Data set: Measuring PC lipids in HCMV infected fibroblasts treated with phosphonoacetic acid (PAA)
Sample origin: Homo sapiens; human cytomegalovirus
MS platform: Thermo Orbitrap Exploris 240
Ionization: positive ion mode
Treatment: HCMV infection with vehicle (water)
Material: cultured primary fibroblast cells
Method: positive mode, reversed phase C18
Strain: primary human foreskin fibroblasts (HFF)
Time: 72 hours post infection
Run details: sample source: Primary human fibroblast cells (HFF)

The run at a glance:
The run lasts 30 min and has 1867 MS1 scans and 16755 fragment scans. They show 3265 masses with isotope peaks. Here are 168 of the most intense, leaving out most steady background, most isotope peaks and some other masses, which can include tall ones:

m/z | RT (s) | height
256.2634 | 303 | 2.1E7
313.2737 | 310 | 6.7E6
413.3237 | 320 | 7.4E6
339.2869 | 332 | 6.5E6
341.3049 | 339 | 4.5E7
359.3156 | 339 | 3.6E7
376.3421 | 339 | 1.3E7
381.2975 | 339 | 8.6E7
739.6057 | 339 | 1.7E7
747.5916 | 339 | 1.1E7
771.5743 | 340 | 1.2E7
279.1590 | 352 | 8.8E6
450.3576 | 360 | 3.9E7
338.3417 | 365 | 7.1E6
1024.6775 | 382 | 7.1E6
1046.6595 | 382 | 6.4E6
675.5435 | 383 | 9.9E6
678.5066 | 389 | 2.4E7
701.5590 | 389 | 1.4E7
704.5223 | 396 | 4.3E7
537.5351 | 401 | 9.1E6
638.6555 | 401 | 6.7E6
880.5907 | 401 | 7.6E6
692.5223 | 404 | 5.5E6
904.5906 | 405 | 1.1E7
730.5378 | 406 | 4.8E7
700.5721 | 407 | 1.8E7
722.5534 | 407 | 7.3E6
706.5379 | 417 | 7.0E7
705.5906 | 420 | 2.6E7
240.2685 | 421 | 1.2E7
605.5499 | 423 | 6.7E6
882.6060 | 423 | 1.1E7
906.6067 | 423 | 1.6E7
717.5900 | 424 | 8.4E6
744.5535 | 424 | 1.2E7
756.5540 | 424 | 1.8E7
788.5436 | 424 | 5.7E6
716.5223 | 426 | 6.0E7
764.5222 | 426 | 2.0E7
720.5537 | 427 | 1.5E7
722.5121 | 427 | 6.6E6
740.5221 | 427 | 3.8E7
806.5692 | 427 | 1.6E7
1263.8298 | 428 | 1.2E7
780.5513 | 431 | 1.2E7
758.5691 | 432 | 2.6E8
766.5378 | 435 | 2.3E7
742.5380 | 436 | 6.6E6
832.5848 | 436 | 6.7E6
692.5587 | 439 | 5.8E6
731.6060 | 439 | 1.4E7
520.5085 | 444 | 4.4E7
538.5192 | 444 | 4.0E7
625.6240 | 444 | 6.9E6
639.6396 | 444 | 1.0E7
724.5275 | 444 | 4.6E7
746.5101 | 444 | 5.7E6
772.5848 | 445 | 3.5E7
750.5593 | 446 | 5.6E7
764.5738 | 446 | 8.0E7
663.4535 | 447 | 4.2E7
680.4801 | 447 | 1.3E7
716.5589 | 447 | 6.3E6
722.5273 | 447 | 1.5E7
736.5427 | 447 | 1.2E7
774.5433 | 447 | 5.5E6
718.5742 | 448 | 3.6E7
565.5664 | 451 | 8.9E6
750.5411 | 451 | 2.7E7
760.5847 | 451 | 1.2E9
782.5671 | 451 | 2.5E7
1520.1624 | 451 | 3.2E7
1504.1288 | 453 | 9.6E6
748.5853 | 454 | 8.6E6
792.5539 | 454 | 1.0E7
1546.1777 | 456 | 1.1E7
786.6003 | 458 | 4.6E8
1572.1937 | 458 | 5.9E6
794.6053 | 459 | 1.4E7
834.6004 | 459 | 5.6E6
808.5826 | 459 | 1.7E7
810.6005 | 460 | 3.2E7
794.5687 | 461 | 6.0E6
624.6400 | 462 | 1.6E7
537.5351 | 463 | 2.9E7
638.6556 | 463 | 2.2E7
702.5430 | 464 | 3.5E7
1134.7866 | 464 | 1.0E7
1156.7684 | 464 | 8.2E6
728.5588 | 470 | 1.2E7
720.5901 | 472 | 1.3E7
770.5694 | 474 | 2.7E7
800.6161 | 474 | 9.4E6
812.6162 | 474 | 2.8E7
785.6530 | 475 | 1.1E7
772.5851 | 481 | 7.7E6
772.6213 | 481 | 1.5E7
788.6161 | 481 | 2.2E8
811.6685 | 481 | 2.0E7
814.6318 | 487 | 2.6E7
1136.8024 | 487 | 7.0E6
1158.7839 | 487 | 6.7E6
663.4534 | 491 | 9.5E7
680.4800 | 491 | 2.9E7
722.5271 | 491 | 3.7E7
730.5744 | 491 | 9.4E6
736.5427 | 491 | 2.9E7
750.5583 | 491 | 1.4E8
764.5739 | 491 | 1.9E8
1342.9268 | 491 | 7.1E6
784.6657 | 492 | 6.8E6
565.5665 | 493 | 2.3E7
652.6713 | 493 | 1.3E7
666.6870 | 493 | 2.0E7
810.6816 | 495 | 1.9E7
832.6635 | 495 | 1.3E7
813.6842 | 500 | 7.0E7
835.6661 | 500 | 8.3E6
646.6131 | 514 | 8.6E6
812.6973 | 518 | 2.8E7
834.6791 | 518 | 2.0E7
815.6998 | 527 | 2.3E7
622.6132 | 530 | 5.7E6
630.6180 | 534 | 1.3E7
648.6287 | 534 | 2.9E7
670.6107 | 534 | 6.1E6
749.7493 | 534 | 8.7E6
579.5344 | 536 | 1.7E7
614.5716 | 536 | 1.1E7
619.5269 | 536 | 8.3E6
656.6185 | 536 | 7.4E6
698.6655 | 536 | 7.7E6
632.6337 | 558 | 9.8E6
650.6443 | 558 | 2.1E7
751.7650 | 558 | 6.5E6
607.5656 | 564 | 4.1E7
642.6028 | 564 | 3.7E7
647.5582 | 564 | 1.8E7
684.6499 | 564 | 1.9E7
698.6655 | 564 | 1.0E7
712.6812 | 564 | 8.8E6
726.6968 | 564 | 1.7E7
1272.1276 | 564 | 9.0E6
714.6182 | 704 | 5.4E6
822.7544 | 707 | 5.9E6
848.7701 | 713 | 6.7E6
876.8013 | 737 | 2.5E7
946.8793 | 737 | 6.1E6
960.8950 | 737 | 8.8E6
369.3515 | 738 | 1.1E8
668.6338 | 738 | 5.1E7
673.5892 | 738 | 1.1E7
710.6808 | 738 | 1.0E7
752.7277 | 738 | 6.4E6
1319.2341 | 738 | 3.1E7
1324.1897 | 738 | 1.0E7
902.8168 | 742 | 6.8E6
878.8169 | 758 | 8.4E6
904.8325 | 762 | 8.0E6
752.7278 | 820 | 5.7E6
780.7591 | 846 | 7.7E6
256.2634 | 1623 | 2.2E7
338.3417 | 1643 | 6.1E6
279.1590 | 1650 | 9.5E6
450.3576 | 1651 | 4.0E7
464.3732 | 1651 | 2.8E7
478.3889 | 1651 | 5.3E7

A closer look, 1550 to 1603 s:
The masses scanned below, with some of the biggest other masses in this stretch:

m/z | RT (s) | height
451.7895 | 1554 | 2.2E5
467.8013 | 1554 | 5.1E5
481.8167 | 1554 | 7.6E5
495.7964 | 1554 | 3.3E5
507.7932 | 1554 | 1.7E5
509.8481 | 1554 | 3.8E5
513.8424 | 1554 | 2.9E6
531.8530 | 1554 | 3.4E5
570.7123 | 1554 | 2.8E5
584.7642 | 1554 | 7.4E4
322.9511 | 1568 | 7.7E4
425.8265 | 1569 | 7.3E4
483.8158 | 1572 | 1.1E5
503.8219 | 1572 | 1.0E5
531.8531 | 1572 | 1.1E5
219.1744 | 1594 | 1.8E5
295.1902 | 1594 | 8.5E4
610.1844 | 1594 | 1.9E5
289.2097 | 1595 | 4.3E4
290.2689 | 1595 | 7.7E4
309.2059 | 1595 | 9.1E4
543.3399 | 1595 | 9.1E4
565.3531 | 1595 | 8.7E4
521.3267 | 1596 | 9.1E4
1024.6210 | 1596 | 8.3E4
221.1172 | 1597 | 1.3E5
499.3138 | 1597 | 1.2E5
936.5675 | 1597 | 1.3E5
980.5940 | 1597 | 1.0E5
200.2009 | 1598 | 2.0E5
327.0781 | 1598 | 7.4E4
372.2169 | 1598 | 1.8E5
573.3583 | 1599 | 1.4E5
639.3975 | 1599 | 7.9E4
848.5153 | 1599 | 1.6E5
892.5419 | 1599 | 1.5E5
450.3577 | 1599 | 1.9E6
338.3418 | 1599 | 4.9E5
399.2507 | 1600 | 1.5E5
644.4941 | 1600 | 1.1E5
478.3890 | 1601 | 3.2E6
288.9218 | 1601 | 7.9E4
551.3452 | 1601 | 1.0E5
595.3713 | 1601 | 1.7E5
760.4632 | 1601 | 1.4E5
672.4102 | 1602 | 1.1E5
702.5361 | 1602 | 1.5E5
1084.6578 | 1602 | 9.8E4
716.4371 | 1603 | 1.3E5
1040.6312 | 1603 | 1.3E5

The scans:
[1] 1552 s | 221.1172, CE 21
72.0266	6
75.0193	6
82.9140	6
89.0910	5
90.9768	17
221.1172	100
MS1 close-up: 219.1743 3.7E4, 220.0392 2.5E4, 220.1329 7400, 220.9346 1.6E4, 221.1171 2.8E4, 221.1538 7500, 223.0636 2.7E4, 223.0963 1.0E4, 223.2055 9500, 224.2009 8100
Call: Ion formula probably C13H17O3+. May be an in-source fragment.

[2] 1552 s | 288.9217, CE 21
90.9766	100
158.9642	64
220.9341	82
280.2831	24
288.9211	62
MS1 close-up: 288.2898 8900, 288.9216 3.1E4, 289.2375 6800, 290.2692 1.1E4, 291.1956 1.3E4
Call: Reads as inorganic or metal-containing ion. This scan alone may not settle the call.

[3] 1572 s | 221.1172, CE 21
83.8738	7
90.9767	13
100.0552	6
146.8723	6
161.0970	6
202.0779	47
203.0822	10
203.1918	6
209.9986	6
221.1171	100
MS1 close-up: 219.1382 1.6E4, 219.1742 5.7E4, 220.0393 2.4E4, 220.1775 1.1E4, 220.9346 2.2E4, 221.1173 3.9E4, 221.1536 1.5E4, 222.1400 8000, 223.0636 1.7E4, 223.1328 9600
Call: Ion formula probably C13H17O3+. May be an in-source fragment.

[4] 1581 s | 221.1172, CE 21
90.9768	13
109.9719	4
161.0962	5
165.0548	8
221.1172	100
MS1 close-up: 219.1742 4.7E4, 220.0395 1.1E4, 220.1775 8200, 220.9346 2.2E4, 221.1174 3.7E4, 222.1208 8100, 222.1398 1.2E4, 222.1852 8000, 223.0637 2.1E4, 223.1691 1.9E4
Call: Ion formula probably C13H17O3+.

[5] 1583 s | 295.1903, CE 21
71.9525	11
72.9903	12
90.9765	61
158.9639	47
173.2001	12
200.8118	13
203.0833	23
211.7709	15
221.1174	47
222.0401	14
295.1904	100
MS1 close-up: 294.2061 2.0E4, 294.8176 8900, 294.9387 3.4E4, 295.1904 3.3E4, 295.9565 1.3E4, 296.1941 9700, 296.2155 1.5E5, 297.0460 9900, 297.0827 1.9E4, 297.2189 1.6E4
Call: Ion formula probably C17H27O4+. This scan alone may not settle the call. Much of the strong signal is not assigned to this ion. The spectrum may be mixed.

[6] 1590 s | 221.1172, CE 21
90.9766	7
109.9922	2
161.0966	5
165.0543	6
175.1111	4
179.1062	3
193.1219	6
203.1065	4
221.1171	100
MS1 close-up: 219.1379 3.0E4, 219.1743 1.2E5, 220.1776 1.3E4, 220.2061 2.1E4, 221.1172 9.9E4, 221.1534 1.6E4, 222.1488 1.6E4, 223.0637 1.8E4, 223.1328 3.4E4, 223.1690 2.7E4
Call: Composition C13H17O3+; not identified further.
Fragment ions:
161.0966 C11H13O+ loss of C2H4O2
165.0543 C9H9O3+ loss of C4H8
175.1111 C12H15O+ loss of CH2O2
179.1062 C11H15O2+ loss of C2H2O
193.1219 C12H17O2+ loss of CO
203.1065 C13H15O2+ loss of H2O
221.1171 precursor

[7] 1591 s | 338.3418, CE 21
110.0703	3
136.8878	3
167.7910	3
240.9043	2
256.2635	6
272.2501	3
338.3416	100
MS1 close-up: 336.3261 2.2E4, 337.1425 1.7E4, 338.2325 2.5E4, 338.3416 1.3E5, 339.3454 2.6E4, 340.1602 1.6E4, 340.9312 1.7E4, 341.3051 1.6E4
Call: Ion formula probably C22H44NO+.

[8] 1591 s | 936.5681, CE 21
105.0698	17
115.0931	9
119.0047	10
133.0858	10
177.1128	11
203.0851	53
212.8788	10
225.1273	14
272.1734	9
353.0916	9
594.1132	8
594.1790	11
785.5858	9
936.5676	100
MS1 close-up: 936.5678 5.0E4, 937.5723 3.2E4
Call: Unassigned.

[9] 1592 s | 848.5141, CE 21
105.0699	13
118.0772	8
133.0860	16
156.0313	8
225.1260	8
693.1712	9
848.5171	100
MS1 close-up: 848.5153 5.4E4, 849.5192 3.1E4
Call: Ion formula probably C46H74NO13+. This scan alone may not settle the call.
Fragment ions:
105.0699 C8H9+
118.0772 C9H10+•
848.5171 precursor

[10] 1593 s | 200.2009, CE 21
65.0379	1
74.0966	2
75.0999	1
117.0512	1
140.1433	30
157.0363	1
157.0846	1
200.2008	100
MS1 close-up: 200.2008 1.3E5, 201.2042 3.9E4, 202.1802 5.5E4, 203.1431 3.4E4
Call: C12H26NO+; most likely C12H25NO as [M+H]+. No structure assigned.
Fragment ions:
74.0966 C4H12N+ loss of C8H14O
140.1433 C9H18N+ loss of C3H8O
200.2008 precursor

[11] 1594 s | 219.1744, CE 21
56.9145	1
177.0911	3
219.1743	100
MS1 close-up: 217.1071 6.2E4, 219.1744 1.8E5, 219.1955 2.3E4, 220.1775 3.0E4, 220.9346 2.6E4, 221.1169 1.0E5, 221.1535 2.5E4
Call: Ion formula probably C15H23O+. This scan alone may not settle the call.

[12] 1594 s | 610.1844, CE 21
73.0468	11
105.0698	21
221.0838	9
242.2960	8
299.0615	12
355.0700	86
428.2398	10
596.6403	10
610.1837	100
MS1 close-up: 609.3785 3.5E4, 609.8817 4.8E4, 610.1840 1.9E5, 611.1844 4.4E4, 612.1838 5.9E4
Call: Reads as siloxane background ion. This scan alone may not settle the call.

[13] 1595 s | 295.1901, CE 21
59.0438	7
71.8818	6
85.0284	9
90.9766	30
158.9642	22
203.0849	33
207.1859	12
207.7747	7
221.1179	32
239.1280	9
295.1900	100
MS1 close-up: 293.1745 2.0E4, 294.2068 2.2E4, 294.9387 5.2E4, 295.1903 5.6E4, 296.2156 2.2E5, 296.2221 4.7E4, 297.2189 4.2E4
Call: Composition C17H27O4+; not identified further. This scan alone may not settle the call.

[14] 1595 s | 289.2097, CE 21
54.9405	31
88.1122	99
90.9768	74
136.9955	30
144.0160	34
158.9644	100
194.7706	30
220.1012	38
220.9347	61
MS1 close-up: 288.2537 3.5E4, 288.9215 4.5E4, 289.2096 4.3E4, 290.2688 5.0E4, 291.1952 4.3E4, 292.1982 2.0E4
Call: Reads as inorganic or metal-containing ion. The spectrum may be mixed.

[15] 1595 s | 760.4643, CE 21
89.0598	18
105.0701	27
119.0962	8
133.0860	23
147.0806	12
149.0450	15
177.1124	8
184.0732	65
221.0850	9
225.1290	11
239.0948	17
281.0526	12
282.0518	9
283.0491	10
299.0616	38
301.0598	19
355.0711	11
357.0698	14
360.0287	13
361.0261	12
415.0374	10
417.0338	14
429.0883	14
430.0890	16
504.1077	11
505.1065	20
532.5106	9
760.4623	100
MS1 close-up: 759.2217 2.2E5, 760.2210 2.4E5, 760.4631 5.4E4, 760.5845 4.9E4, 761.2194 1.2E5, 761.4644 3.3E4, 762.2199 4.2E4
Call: Not annotated. The spectrum may be mixed.

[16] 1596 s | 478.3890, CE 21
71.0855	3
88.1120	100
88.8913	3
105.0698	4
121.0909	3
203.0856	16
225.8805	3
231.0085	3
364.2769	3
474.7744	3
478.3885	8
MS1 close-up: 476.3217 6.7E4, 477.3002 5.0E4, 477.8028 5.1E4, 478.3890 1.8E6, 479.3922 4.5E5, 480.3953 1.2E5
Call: Composition C29H52NO4+; not identified further.
Fragment ions:
88.1120 C5H14N+
105.0698 C8H9+
478.3885 precursor

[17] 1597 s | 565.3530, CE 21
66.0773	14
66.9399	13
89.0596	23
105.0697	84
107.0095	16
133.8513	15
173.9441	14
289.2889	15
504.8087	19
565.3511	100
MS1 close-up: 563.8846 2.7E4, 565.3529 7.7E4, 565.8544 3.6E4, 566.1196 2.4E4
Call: Ranked ion formulas (unconfirmed): C35H49O6+ 0.17.

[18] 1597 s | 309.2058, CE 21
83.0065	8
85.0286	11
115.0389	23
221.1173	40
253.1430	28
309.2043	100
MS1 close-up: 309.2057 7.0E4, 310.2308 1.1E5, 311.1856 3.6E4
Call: C18H29O4+; most likely C18H28O4 as [M+H]+. No structure assigned.
Candidates for C18H28O4 [M+H]+, with the chance of each:
17% 5-O-Methylembelin, CCCCCCCCCCCC1=C(O)C(=O)C=C(OC)C1=O
83% other
Fragment ions:
85.0286 C4H5O2+
115.0389 C5H7O3+ loss of C13H22O
221.1173 C13H17O3+ loss of C5H12O
253.1430 C14H21O4+ loss of C4H8
309.2043 precursor

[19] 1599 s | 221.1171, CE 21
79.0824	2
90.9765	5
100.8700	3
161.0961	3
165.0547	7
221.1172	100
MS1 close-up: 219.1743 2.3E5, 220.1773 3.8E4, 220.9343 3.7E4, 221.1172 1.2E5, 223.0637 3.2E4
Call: Composition C13H17O3+; not identified further.
Fragment ions:
161.0961 C11H13O+ loss of C2H4O2
165.0547 C9H9O3+ loss of C4H8
221.1172 precursor

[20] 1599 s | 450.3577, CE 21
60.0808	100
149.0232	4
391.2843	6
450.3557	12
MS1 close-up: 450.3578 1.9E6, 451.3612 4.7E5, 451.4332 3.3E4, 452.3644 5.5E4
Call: Composition C27H48NO4+; not identified further.
Fragment ions:
60.0808 C3H10N+
391.2843 C24H39O4+ loss of C3H9N
450.3557 precursor

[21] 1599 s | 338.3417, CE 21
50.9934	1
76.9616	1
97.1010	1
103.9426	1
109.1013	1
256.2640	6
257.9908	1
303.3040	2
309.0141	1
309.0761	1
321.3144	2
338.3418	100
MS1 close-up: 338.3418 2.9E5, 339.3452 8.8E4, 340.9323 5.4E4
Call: Composition C22H44NO+; not identified further.
Candidates for C22H43NO [M+H]+, with the chance of each:
12% N-cyclohexylhexadecanamide, CCCCCCCCCCCCCCCC(=O)NC1CCCCC1
88% other
Fragment ions:
97.1010 C7H13+
109.1013 C8H13+
256.2640 C16H34NO+ loss of C6H10
303.3040 C22H39+ loss of H2O + NH3
321.3144 C22H41O+ loss of NH3
338.3418 precursor

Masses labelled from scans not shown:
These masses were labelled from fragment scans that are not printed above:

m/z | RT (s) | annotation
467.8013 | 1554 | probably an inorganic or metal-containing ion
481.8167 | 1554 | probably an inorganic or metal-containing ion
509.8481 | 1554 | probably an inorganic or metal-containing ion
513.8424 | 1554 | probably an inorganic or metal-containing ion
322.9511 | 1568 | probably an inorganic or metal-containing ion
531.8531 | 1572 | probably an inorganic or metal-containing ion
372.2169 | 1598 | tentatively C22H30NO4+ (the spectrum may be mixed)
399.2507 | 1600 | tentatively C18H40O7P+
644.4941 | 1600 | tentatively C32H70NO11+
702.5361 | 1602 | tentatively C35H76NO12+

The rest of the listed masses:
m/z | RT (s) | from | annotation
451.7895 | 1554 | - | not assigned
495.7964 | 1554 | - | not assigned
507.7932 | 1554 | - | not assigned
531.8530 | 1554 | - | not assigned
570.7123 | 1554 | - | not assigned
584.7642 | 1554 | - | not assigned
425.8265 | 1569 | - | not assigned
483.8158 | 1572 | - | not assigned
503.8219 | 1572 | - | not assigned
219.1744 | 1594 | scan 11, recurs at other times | tentatively C15H23O+ (perhaps background, or a peak's tail)
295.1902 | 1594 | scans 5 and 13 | tentatively C17H27O4+ (the spectrum may be mixed)
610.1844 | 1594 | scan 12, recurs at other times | probably a siloxane background ion (perhaps background, or a peak's tail)
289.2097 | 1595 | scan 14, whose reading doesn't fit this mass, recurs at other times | not assigned (perhaps background, or a peak's tail)
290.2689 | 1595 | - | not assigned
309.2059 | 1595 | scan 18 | probably C18H28O4 [M+H]+
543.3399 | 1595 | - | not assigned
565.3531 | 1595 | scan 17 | not assigned
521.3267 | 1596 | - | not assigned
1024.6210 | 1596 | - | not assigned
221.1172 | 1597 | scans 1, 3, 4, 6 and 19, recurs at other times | tentatively C13H17O3+ (perhaps background, or a peak's tail)
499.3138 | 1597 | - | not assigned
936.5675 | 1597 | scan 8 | not assigned
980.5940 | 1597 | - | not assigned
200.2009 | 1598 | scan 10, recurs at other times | probably C12H25NO [M+H]+ (perhaps background, or a peak's tail)
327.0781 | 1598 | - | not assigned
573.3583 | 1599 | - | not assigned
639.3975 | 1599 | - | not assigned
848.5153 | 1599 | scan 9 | tentatively C46H74NO13+
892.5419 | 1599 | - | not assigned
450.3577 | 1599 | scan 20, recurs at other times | C27H48NO4+ (perhaps background, or a peak's tail)
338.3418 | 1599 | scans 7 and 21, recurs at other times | tentatively C22H44NO+ (perhaps background, or a peak's tail)
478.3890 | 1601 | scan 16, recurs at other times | C29H52NO4+ (perhaps background, or a peak's tail)
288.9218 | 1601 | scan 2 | probably an inorganic or metal-containing ion
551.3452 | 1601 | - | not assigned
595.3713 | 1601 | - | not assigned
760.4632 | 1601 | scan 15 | not assigned
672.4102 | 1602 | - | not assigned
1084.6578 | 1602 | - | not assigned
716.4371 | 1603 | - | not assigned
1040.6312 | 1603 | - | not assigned